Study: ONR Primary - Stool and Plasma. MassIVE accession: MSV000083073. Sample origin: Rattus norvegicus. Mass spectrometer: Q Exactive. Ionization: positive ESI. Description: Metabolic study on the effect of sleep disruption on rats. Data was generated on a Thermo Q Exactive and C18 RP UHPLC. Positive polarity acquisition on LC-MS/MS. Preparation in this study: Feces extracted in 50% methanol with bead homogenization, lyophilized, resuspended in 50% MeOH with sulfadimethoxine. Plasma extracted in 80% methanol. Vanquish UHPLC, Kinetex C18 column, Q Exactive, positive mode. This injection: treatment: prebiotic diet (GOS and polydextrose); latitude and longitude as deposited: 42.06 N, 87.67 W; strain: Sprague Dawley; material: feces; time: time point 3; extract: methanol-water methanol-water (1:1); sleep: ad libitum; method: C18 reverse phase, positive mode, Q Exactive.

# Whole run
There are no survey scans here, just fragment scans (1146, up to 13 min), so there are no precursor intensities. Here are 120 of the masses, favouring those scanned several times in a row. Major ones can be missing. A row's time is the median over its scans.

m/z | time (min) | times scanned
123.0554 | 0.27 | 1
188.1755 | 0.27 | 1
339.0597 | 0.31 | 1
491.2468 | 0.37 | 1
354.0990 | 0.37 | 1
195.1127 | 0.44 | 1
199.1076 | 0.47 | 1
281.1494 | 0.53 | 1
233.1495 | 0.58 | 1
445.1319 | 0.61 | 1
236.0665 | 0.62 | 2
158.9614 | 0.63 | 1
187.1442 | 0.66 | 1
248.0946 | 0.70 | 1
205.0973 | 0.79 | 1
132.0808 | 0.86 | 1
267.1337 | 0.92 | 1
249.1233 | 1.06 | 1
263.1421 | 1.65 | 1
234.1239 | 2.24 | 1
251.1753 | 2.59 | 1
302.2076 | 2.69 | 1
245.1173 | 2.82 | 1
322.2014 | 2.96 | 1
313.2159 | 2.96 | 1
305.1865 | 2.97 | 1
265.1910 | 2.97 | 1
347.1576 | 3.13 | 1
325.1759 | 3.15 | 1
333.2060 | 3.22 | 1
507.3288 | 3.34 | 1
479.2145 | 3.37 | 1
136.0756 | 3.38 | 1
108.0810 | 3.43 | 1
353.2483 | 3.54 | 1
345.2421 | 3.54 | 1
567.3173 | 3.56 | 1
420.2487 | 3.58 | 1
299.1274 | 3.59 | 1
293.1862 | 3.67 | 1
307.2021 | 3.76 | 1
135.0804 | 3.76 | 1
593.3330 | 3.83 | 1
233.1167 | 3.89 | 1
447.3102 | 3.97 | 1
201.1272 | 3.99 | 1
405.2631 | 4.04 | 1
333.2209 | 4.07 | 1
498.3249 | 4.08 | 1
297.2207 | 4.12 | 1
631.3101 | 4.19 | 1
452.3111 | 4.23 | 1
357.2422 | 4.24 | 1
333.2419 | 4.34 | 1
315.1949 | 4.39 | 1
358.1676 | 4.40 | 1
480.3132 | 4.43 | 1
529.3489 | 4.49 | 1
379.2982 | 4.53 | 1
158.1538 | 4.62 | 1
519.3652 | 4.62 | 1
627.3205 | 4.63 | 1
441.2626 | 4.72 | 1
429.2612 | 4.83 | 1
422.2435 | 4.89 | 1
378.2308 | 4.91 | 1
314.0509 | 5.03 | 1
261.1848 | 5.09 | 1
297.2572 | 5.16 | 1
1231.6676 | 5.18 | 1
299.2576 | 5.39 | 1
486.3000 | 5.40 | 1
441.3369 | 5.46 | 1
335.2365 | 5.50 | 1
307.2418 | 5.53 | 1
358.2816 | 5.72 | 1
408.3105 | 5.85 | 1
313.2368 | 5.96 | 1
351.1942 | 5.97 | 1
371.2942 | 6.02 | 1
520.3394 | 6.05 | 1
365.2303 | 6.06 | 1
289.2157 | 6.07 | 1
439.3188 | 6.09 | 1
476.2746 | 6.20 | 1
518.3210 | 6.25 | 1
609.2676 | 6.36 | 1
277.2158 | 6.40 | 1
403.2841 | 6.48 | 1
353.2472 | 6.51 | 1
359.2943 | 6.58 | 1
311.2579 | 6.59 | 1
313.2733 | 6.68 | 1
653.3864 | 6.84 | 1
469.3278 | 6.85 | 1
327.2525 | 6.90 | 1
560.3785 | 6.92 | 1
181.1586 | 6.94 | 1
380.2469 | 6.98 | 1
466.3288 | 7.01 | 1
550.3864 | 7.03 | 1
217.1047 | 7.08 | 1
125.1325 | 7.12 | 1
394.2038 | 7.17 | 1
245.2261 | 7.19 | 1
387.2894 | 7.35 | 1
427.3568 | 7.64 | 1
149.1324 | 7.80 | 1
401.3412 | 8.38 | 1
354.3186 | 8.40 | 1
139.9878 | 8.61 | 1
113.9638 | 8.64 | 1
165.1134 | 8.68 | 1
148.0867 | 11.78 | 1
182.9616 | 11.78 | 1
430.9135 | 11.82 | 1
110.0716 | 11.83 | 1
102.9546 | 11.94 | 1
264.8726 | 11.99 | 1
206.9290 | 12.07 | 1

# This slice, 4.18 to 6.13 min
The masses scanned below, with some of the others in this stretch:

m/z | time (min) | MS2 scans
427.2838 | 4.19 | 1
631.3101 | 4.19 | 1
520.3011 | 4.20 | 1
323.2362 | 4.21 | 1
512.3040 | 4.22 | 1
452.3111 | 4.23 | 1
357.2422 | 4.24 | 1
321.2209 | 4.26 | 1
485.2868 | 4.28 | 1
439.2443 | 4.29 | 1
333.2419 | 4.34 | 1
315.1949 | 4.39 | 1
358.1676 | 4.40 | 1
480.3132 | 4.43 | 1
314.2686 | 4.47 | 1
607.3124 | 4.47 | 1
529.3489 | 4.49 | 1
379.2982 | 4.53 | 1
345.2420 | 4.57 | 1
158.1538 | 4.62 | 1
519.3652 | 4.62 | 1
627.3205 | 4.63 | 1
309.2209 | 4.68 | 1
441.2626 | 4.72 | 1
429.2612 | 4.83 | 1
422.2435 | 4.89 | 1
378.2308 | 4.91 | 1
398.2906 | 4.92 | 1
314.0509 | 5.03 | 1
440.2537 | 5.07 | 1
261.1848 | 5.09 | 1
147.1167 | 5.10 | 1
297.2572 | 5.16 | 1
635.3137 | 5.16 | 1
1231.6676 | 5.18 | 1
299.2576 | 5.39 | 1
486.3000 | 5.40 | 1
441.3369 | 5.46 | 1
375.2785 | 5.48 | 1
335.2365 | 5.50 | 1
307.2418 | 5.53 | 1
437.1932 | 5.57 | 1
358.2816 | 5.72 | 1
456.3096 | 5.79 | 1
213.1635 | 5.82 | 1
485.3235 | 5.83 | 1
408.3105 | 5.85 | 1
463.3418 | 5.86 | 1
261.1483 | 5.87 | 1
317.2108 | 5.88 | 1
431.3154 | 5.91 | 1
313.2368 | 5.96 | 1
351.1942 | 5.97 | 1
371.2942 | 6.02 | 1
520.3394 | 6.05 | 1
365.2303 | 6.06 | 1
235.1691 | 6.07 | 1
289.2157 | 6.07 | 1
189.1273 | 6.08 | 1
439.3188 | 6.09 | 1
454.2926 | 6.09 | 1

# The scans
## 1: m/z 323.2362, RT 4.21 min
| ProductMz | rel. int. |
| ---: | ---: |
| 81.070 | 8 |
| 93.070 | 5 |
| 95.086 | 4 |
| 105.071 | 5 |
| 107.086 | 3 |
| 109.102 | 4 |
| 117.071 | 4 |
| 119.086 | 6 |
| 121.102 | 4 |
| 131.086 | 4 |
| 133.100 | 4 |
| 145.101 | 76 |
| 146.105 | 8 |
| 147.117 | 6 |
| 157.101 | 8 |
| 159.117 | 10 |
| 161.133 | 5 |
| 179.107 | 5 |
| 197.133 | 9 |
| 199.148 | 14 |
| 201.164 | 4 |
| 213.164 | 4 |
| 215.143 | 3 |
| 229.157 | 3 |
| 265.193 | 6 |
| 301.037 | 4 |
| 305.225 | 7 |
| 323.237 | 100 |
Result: The ion is C23H31O+.
Peak assignments: 323.237 precursor; 215.143 C15H19O+; 213.164 C16H21+; 201.164 C15H21+; 199.148 C15H19+; 197.133 C15H17+; 161.133 C12H17+; 159.117 C12H15+; 157.101 C12H13+; 147.117 C11H15+; 145.101 C11H13+; 133.100 C10H13+; 131.086 C10H11+; 121.102 C9H13+; 119.086 C9H11+; 117.071 C9H9+; 109.102 C8H13+; 107.086 C8H11+; 105.071 C8H9+; 95.086 C7H11+; 93.070 C7H9+; 81.070 C6H9+

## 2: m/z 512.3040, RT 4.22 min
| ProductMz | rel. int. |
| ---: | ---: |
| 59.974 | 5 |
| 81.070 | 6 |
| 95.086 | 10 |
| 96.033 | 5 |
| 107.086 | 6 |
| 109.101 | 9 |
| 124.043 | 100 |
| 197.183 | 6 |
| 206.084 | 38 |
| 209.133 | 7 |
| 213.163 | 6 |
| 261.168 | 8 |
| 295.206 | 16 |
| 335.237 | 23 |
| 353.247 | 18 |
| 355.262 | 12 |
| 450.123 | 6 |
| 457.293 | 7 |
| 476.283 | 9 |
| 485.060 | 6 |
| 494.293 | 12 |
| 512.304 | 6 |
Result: Tentative composition C27H46NO6S+.
Peak assignments: 512.304 precursor; 494.293 C27H44NO5S+ loss of H2O; 476.283 C27H42NO4S+ loss of 2 H2O; 353.247 C24H33O2+; 335.237 C24H31O+; 261.168 C17H25S+; 213.163 C16H21+; 209.133 C16H17+; 206.084 C8H16NO3S+; 124.043 C3H10NO2S+; 109.101 C8H13+; 107.086 C8H11+; 95.086 C7H11+; 81.070 C6H9+

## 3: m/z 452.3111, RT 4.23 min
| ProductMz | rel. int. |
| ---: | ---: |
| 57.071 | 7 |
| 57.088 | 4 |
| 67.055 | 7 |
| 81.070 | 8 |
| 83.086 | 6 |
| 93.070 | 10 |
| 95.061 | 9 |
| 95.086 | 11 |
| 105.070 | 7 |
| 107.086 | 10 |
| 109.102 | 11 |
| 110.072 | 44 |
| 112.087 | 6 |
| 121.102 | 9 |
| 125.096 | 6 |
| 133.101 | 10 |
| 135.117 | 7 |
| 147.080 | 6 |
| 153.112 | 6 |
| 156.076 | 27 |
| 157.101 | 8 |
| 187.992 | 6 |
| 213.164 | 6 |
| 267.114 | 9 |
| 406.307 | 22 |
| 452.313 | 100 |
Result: Tentative composition C24H42N3O5+. This scan alone may not settle the call.
Candidates for C24H41N3O5 [M+H]+, with the chance of each: O=C(O)CCCCCCCCCCCCCCCCC(=O)NC(Cc1cnc[nH]1)C(=O)O (in silico) (0.11); not listed (0.89)
Peak assignments: 452.313 precursor; 406.307 C23H40N3O3+ loss of CH2O2; 213.164 C16H21+; 157.101 C12H13+; 156.076 C6H10N3O2+; 147.080 C8H9N3+•; 135.117 C10H15+; 133.101 C10H13+; 125.096 C8H13O+; 121.102 C9H13+; 112.087 C5H10N3+; 110.072 C5H8N3+; 109.102 C8H13+; 107.086 C8H11+; 105.070 C8H9+; 95.086 C7H11+; 95.061 C5H7N2+; 93.070 C7H9+; 83.086 C6H11+; 81.070 C6H9+; 67.055 C5H7+; 57.071 C4H9+

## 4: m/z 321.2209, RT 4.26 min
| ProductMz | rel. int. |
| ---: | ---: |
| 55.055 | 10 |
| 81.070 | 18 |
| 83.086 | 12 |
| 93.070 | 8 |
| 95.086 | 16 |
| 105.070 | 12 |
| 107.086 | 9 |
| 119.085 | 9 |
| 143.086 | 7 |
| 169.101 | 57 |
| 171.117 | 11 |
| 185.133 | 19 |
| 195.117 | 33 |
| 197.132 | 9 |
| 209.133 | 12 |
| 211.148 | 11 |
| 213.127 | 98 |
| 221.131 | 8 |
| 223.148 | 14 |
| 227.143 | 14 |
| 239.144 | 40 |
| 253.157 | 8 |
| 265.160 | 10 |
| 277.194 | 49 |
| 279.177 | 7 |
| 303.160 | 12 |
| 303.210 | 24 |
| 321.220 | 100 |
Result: Tentative composition C23H29O+.
Peak assignments: 321.220 precursor; 277.194 C21H25+ loss of C2H4O; 265.160 C19H21O+ loss of C4H8; 239.144 C17H19O+ loss of C6H10; 227.143 C16H19O+ loss of C7H10; 223.148 C17H19+ loss of C6H10O; 213.127 C15H17O+; 211.148 C16H19+; 209.133 C16H17+; 197.132 C15H17+; 195.117 C15H15+; 185.133 C14H17+; 171.117 C13H15+; 169.101 C13H13+; 143.086 C11H11+; 119.085 C9H11+; 107.086 C8H11+; 105.070 C8H9+; 95.086 C7H11+; 93.070 C7H9+; 83.086 C6H11+; 81.070 C6H9+; 55.055 C4H7+

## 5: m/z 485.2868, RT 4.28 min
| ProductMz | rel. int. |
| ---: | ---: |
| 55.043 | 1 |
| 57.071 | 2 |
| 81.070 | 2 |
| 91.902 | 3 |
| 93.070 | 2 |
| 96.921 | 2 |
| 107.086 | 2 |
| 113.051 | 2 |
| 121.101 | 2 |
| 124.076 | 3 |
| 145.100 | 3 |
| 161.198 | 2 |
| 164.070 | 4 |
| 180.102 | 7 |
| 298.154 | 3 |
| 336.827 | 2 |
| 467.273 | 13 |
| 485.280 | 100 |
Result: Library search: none. No confident formula. Small ions: 124.076 C7H10NO+, 121.101 C9H13+, 107.086 C8H11+, 93.070 C7H9+, 81.070 C6H9+.

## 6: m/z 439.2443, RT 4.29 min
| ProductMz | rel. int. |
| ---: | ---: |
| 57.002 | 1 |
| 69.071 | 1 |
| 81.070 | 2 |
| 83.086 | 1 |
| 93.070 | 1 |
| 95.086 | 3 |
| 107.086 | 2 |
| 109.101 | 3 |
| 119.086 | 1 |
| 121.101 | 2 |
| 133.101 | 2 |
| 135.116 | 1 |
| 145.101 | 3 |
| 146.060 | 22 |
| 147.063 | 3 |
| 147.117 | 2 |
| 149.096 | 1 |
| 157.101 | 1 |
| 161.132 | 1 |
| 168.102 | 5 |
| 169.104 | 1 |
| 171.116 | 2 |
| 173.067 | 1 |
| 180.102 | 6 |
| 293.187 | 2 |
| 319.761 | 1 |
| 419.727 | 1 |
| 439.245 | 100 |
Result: Tentative composition C25H36NaO5+.

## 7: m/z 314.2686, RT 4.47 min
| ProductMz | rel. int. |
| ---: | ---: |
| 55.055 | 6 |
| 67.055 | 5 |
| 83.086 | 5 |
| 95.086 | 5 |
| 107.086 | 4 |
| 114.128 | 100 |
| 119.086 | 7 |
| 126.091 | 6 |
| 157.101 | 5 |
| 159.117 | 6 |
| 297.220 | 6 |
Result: Tentative composition C18H36NO3+.
Peak assignments: 159.117 C12H15+; 157.101 C12H13+; 126.091 C7H12NO+; 119.086 C9H11+; 114.128 C7H16N+; 107.086 C8H11+; 95.086 C7H11+; 83.086 C6H11+; 67.055 C5H7+; 55.055 C4H7+

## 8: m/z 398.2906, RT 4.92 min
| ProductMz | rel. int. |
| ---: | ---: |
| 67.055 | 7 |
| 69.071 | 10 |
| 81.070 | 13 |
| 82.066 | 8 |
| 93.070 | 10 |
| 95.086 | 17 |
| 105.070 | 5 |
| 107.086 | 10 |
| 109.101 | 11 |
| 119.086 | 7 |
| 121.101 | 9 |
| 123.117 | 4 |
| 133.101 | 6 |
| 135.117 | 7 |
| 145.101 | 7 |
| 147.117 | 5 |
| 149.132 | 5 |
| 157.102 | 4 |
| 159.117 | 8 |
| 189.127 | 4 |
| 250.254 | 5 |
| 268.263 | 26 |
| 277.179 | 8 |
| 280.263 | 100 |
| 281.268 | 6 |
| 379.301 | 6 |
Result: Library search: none. Tentative formulas, best first: C22H40NO5+ 0.85. Top candidate: [M+H]+ of C22H39NO5. Under C22H40NO5+: peaks explained: 280.263 C18H34NO+, 268.263 C17H34NO+, 250.254 C17H32N+, 189.127 C13H17O+, 159.117 C12H15+, 157.102 C12H13+, 149.132 C11H17+, 147.117 C11H15+, 145.101 C11H13+, 135.117 C10H15+, 133.101 C10H13+, 123.117 C9H15+, 121.101 C9H13+, 119.086 C9H11+, 109.101 C8H13+, 107.086 C8H11+, 105.070 C8H9+, 95.086 C7H11+, 93.070 C7H9+, 82.066 C5H8N+, 81.070 C6H9+, 69.071 C5H9+, 67.055 C5H7+.

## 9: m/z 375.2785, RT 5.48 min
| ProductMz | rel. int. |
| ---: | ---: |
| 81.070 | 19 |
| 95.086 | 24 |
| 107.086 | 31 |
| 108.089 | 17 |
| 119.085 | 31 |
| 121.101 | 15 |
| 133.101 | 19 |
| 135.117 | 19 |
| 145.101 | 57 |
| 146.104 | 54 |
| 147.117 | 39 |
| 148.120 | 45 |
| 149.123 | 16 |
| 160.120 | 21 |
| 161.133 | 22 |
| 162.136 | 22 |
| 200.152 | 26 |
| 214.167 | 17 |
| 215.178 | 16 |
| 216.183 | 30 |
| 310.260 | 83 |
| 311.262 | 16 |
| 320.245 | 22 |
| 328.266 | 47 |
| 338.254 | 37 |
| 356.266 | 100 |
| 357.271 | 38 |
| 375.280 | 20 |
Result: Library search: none. No confident formula. Small ions: 161.133 C12H17+, 147.117 C11H15+, 145.101 C11H13+, 135.117 C10H15+, 133.101 C10H13+, 121.101 C9H13+, 119.085 C9H11+, 107.086 C8H11+, 95.086 C7H11+, 81.070 C6H9+.

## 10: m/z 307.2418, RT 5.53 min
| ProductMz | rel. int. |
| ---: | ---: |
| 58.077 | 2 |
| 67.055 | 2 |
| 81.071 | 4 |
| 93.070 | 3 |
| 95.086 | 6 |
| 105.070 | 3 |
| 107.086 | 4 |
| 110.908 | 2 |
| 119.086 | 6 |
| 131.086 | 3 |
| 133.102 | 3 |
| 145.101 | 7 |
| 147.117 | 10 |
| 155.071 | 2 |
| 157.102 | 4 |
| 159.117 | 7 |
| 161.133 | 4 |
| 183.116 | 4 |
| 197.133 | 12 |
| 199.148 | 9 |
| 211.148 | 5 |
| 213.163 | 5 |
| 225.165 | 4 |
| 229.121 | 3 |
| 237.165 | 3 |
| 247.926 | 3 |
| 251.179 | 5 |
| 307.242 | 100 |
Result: The ion is C23H31+. May be an in-source fragment.
Peak assignments: 307.242 precursor; 251.179 C19H23+ loss of C4H8; 237.165 C18H21+ loss of C5H10; 225.165 C17H21+ loss of C6H10; 213.163 C16H21+ loss of C7H10; 211.148 C16H19+ loss of C7H12; 199.148 C15H19+; 197.133 C15H17+; 183.116 C14H15+; 161.133 C12H17+; 159.117 C12H15+; 157.102 C12H13+; 147.117 C11H15+; 145.101 C11H13+; 133.102 C10H13+; 131.086 C10H11+; 119.086 C9H11+; 107.086 C8H11+; 105.070 C8H9+; 95.086 C7H11+; 93.070 C7H9+; 81.071 C6H9+; 67.055 C5H7+

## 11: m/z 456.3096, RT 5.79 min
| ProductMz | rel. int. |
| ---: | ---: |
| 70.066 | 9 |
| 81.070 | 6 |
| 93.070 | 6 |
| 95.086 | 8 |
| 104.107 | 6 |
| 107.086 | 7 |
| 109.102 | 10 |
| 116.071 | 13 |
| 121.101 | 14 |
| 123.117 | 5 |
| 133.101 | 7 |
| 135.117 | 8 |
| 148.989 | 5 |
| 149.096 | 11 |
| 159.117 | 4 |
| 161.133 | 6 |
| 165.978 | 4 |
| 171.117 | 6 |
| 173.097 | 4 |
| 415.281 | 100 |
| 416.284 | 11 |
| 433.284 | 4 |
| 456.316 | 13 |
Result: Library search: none. No confident formula. Small ions: 171.117 C13H15+, 161.133 C12H17+, 149.096 C10H13O+, 135.117 C10H15+, 133.101 C10H13+, 121.101 C9H13+, 116.071 C5H10NO2+, 109.102 C8H13+, 107.086 C8H11+, 104.107 C5H14NO+, 95.086 C7H11+, 93.070 C7H9+, 81.070 C6H9+.

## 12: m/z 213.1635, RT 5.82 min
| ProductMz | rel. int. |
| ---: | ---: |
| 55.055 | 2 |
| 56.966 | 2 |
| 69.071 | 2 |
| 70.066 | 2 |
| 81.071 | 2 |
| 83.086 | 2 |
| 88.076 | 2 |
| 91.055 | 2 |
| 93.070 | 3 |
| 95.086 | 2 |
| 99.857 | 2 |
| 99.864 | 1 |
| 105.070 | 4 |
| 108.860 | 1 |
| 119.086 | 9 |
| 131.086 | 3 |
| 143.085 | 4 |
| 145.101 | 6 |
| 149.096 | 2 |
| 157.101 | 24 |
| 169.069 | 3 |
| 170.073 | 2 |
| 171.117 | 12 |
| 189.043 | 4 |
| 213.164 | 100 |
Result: The ion is C16H21+. May be an in-source fragment.
Peak assignments: 213.164 precursor; 171.117 C13H15+ loss of C3H6; 157.101 C12H13+ loss of C4H8; 145.101 C11H13+ loss of C5H8; 143.085 C11H11+ loss of C5H10; 131.086 C10H11+ loss of C6H10; 119.086 C9H11+ loss of C7H10; 105.070 C8H9+; 95.086 C7H11+; 93.070 C7H9+; 91.055 C7H7+; 83.086 C6H11+; 81.071 C6H9+; 69.071 C5H9+; 55.055 C4H7+

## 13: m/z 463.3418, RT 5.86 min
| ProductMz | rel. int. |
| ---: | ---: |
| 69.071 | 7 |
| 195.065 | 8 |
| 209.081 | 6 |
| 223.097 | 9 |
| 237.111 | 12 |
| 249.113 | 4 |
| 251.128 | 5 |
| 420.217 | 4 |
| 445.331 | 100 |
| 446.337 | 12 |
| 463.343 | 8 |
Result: Tentative composition C28H47O5+.
Peak assignments: 463.343 precursor; 445.331 C28H45O4+ loss of H2O; 251.128 C14H19O4+; 249.113 C14H17O4+; 223.097 C12H15O4+; 209.081 C11H13O4+; 195.065 C10H11O4+; 69.071 C5H9+

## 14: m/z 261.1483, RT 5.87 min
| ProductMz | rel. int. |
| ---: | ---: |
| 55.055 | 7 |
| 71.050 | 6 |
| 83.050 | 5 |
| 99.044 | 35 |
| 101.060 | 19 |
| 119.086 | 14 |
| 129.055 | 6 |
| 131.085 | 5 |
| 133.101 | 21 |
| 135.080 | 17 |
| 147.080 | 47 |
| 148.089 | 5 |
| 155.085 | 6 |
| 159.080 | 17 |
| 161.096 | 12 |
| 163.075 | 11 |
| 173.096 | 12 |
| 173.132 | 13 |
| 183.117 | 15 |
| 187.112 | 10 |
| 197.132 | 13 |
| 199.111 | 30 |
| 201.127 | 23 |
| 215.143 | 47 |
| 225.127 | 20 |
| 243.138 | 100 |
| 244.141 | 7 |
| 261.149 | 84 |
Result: C16H21O3+; most likely C16H20O3 as [M+H]+. No structure assigned.
Candidates, with the chance of each: CC(O)C=CC1C=CC(=O)C1=CCCCCCC(=O)O as [M+H-H2O]+ (0.06); CC=CCC1C=CC(=O)C1=CCC1CCCC(=O)O1 as [M+H]+ (0.05); not listed (0.89)
Peak assignments: 261.149 precursor; 243.138 C16H19O2+ loss of H2O; 225.127 C16H17O+ loss of 2 H2O; 215.143 C15H19O+ loss of CH2O2; 201.127 C14H17O+ loss of C2H4O2; 199.111 C14H15O+ loss of C2H6O2; 197.132 C15H17+ loss of CH2O2 + H2O; 187.112 C13H15O+ loss of C3H6O2; 183.117 C14H15+ loss of C2H6O3; 173.132 C13H17+ loss of C3H4O3; 173.096 C12H13O+ loss of C4H8O2; 163.075 C10H11O2+ loss of C6H10O; 161.096 C11H13O+; 159.080 C11H11O+; 155.085 C12H11+; 147.080 C10H11O+; 135.080 C9H11O+; 133.101 C10H13+; 131.085 C10H11+; 129.055 C6H9O3+; 119.086 C9H11+; 101.060 C5H9O2+; 99.044 C5H7O2+; 83.050 C5H7O+; 71.050 C4H7O+; 55.055 C4H7+

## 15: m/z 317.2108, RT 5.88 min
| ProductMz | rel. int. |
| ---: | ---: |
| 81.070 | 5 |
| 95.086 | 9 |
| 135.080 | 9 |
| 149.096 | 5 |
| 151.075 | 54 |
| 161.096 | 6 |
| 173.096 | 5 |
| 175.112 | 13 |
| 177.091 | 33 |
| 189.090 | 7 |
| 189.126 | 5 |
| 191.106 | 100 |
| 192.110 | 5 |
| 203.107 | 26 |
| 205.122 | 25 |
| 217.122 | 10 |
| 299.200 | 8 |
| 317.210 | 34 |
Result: The ion is C20H29O3+.
Peak assignments: 317.210 precursor; 299.200 C20H27O2+ loss of H2O; 217.122 C14H17O2+; 205.122 C13H17O2+; 203.107 C13H15O2+; 191.106 C12H15O2+; 189.090 C12H13O2+; 177.091 C11H13O2+; 175.112 C12H15O+; 173.096 C12H13O+; 161.096 C11H13O+; 151.075 C9H11O2+; 149.096 C10H13O+; 135.080 C9H11O+; 95.086 C7H11+; 81.070 C6H9+

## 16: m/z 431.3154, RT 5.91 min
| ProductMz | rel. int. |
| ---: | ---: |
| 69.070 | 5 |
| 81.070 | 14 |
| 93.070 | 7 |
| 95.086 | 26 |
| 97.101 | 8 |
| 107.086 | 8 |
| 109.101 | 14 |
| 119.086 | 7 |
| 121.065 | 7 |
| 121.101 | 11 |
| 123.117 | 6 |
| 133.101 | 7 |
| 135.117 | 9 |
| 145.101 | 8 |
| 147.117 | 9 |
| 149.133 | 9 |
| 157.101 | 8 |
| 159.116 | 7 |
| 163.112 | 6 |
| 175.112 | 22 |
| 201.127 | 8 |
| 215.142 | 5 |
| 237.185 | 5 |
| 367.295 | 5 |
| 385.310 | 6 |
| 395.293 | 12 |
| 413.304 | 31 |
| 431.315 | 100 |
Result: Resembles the [M+H]+ spectrum of 9-acetyl-17-hydroxy-10,14-dimethyl-20-oxahexacyclo[11.9.0.0<2,10>.0<4,9>.0<14, 19>.0<19,21>]docosane (CC(=O)C12CCCCC1CC1C3CC4OC45CC(O)CCC5(C)C3CCC12C, m/z 387.2894); the precursor differs by +C2H4O. Likely C27H42O4, observed as [M+H]+. The scaffold is a hypothesis.
Peak assignments: 431.315 precursor; 413.304 C27H41O3+ loss of H2O; 215.142 C15H19O+; 201.127 C14H17O+; 175.112 C12H15O+; 163.112 C11H15O+; 159.116 C12H15+; 157.101 C12H13+; 149.133 C11H17+; 147.117 C11H15+; 145.101 C11H13+; 135.117 C10H15+; 133.101 C10H13+; 121.101 C9H13+; 119.086 C9H11+; 109.101 C8H13+; 107.086 C8H11+; 95.086 C7H11+; 93.070 C7H9+; 81.070 C6H9+

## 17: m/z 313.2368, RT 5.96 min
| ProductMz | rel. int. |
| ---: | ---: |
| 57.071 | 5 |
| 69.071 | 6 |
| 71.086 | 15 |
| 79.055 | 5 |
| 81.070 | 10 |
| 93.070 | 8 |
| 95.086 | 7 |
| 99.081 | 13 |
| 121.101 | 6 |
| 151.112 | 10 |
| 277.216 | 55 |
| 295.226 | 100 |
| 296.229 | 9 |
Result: C18H33O4+; most likely C18H32O4 as [M+H]+. No structure assigned.
Peak assignments: 295.226 C18H31O3+ loss of H2O; 277.216 C18H29O2+ loss of 2 H2O; 151.112 C10H15O+; 121.101 C9H13+; 99.081 C6H11O+; 95.086 C7H11+; 93.070 C7H9+; 81.070 C6H9+; 79.055 C6H7+; 71.086 C5H11+; 69.071 C5H9+; 57.071 C4H9+

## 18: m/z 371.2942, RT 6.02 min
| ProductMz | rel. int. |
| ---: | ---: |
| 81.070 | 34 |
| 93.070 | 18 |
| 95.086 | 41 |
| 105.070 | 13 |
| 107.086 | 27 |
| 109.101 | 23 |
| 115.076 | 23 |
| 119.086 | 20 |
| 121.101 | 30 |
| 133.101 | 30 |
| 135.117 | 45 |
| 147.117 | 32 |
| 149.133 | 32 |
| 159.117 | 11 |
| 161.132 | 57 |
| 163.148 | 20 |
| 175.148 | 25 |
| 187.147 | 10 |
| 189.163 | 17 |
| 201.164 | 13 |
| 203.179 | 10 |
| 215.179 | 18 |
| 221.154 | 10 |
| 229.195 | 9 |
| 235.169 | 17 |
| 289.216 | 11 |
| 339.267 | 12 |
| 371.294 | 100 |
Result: The ion is C25H39O2+. Likely class: Steroids and steroid derivatives.
Peak assignments: 371.294 precursor; 289.216 C19H29O2+ loss of C6H10; 235.169 C15H23O2+; 229.195 C17H25+; 221.154 C14H21O2+; 215.179 C16H23+; 203.179 C15H23+; 201.164 C15H21+; 189.163 C14H21+; 187.147 C14H19+; 175.148 C13H19+; 163.148 C12H19+; 161.132 C12H17+; 159.117 C12H15+; 149.133 C11H17+; 147.117 C11H15+; 135.117 C10H15+; 133.101 C10H13+; 121.101 C9H13+; 119.086 C9H11+; 115.076 C6H11O2+; 109.101 C8H13+; 107.086 C8H11+; 105.070 C8H9+; 95.086 C7H11+; 93.070 C7H9+; 81.070 C6H9+

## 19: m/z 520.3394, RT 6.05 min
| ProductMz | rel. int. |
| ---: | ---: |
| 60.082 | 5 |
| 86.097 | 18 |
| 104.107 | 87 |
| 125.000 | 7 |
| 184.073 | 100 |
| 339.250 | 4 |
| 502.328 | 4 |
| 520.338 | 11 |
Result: Lipid: LPC 18:2 (C26H50NO7P, [M+H]+).
Peak assignments: 520.338 precursor; 502.328 C26H49NO6P+ loss of H2O; 184.073 C5H15NO4P+; 125.000 C2H6O4P+; 104.107 C5H14NO+; 86.097 C5H12N+; 60.082 C3H10N+

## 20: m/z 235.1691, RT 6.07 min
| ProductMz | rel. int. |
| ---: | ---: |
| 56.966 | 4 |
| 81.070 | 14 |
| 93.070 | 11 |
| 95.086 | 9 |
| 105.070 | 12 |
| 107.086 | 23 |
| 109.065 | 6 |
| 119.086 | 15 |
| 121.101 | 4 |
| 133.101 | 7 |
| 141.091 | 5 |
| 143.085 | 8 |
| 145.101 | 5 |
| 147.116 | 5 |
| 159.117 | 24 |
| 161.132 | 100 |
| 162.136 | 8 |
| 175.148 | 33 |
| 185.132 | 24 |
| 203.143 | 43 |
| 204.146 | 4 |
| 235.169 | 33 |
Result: The ion is C15H23O2+.
Peak assignments: 235.169 precursor; 203.143 C14H19O+ loss of CH4O; 185.132 C14H17+; 175.148 C13H19+ loss of C2H4O2; 161.132 C12H17+ loss of C3H6O2; 159.117 C12H15+ loss of C3H8O2; 147.116 C11H15+ loss of C4H8O2; 145.101 C11H13+ loss of C4H10O2; 141.091 C8H13O2+ loss of C7H10; 133.101 C10H13+; 121.101 C9H13+; 119.086 C9H11+; 109.065 C7H9O+; 107.086 C8H11+; 105.070 C8H9+; 95.086 C7H11+; 93.070 C7H9+; 81.070 C6H9+

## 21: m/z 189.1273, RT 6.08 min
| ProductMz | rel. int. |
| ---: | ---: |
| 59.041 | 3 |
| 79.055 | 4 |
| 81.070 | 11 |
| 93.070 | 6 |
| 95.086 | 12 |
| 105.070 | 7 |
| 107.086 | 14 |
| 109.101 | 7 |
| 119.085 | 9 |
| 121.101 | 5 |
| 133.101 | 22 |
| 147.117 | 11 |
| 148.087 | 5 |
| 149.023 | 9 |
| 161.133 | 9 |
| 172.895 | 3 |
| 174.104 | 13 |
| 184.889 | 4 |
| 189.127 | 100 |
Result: The ion is C13H17O+.
Peak assignments: 189.127 precursor; 174.104 C12H14O+•; 161.133 C12H17+ loss of CO; 147.117 C11H15+ loss of C2H2O; 133.101 C10H13+ loss of C3H4O; 121.101 C9H13+ loss of C4H4O; 119.085 C9H11+ loss of C4H6O; 109.101 C8H13+ loss of C5H4O; 107.086 C8H11+ loss of C5H6O; 105.070 C8H9+ loss of C5H8O; 95.086 C7H11+ loss of C6H6O; 93.070 C7H9+ loss of C6H8O; 81.070 C6H9+; 79.055 C6H7+

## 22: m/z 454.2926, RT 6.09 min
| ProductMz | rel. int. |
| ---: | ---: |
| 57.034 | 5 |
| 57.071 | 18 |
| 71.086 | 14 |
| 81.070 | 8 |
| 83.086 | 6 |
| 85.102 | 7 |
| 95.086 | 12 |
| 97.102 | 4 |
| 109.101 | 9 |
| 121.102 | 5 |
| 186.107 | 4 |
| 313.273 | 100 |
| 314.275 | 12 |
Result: Level 3: LPE 16:0 | C21H44NO7P | [M+H]+. Branching and the place of the chain on the backbone are not determined.
Peak assignments: 313.273 C19H37O3+; 121.102 C9H13+; 109.101 C8H13+; 97.102 C7H13+; 95.086 C7H11+; 85.102 C6H13+; 83.086 C6H11+; 81.070 C6H9+; 71.086 C5H11+; 57.071 C4H9+; 57.034 C3H5O+

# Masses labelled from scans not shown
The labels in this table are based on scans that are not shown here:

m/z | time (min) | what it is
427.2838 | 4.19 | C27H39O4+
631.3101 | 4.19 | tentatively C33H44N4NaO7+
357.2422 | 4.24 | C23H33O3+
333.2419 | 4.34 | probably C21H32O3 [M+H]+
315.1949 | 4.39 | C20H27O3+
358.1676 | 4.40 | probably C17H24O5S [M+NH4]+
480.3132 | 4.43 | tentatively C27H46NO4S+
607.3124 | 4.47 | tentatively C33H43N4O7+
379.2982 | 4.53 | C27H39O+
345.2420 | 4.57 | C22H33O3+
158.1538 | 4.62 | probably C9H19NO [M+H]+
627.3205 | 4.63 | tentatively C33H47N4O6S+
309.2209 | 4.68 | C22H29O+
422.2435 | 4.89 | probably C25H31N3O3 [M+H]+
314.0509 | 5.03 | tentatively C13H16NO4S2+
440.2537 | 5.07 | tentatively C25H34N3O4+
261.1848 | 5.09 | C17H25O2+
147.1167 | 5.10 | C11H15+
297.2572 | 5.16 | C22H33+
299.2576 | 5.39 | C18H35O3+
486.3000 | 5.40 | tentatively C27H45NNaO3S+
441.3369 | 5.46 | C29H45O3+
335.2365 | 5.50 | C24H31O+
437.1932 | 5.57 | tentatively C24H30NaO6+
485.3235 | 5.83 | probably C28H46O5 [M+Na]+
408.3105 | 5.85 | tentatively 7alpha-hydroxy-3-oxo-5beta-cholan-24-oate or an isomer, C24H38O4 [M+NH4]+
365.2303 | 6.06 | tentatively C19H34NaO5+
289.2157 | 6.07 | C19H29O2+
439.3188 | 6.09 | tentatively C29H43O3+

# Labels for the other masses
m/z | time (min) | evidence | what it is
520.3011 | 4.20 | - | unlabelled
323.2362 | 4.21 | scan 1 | C23H31O+
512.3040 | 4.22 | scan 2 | tentatively C27H46NO6S+
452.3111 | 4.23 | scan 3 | tentatively C24H42N3O5+
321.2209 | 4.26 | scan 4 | tentatively C23H29O+
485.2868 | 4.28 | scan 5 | unlabelled
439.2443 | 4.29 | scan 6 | tentatively C25H36NaO5+
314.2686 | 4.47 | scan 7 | tentatively C18H36NO3+
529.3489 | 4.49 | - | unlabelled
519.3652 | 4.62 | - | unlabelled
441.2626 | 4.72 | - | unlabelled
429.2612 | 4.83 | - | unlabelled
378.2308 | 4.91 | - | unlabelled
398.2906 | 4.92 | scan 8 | unlabelled
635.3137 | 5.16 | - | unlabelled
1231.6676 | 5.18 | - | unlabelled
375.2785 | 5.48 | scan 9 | unlabelled
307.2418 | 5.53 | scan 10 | probably C23H31+
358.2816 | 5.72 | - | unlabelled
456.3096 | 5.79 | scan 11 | unlabelled
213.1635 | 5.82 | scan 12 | C16H21+
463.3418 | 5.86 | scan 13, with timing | probably [M+H]+ of the molecule that gives 485.3235 (C28H46O5)
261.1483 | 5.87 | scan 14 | probably C16H20O3 [M+H]+
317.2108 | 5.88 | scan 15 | C20H29O3+
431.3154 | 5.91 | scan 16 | probably C27H42O4 [M+H]+
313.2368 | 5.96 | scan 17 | probably C18H32O4 [M+H]+
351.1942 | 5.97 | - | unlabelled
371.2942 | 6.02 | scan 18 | C25H39O2+
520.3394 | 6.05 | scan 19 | LPC 18:2, C26H50NO7P [M+H]+
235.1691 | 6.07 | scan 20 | C15H23O2+
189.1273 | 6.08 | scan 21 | C13H17O+
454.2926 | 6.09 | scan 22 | LPE 16:0, C21H44NO7P [M+H]+

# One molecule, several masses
- At 5.83 min, 2 masses probably come from one molecule, C28H46O5: 485.3235 [M+Na]+ and 463.3418 [M+H]+.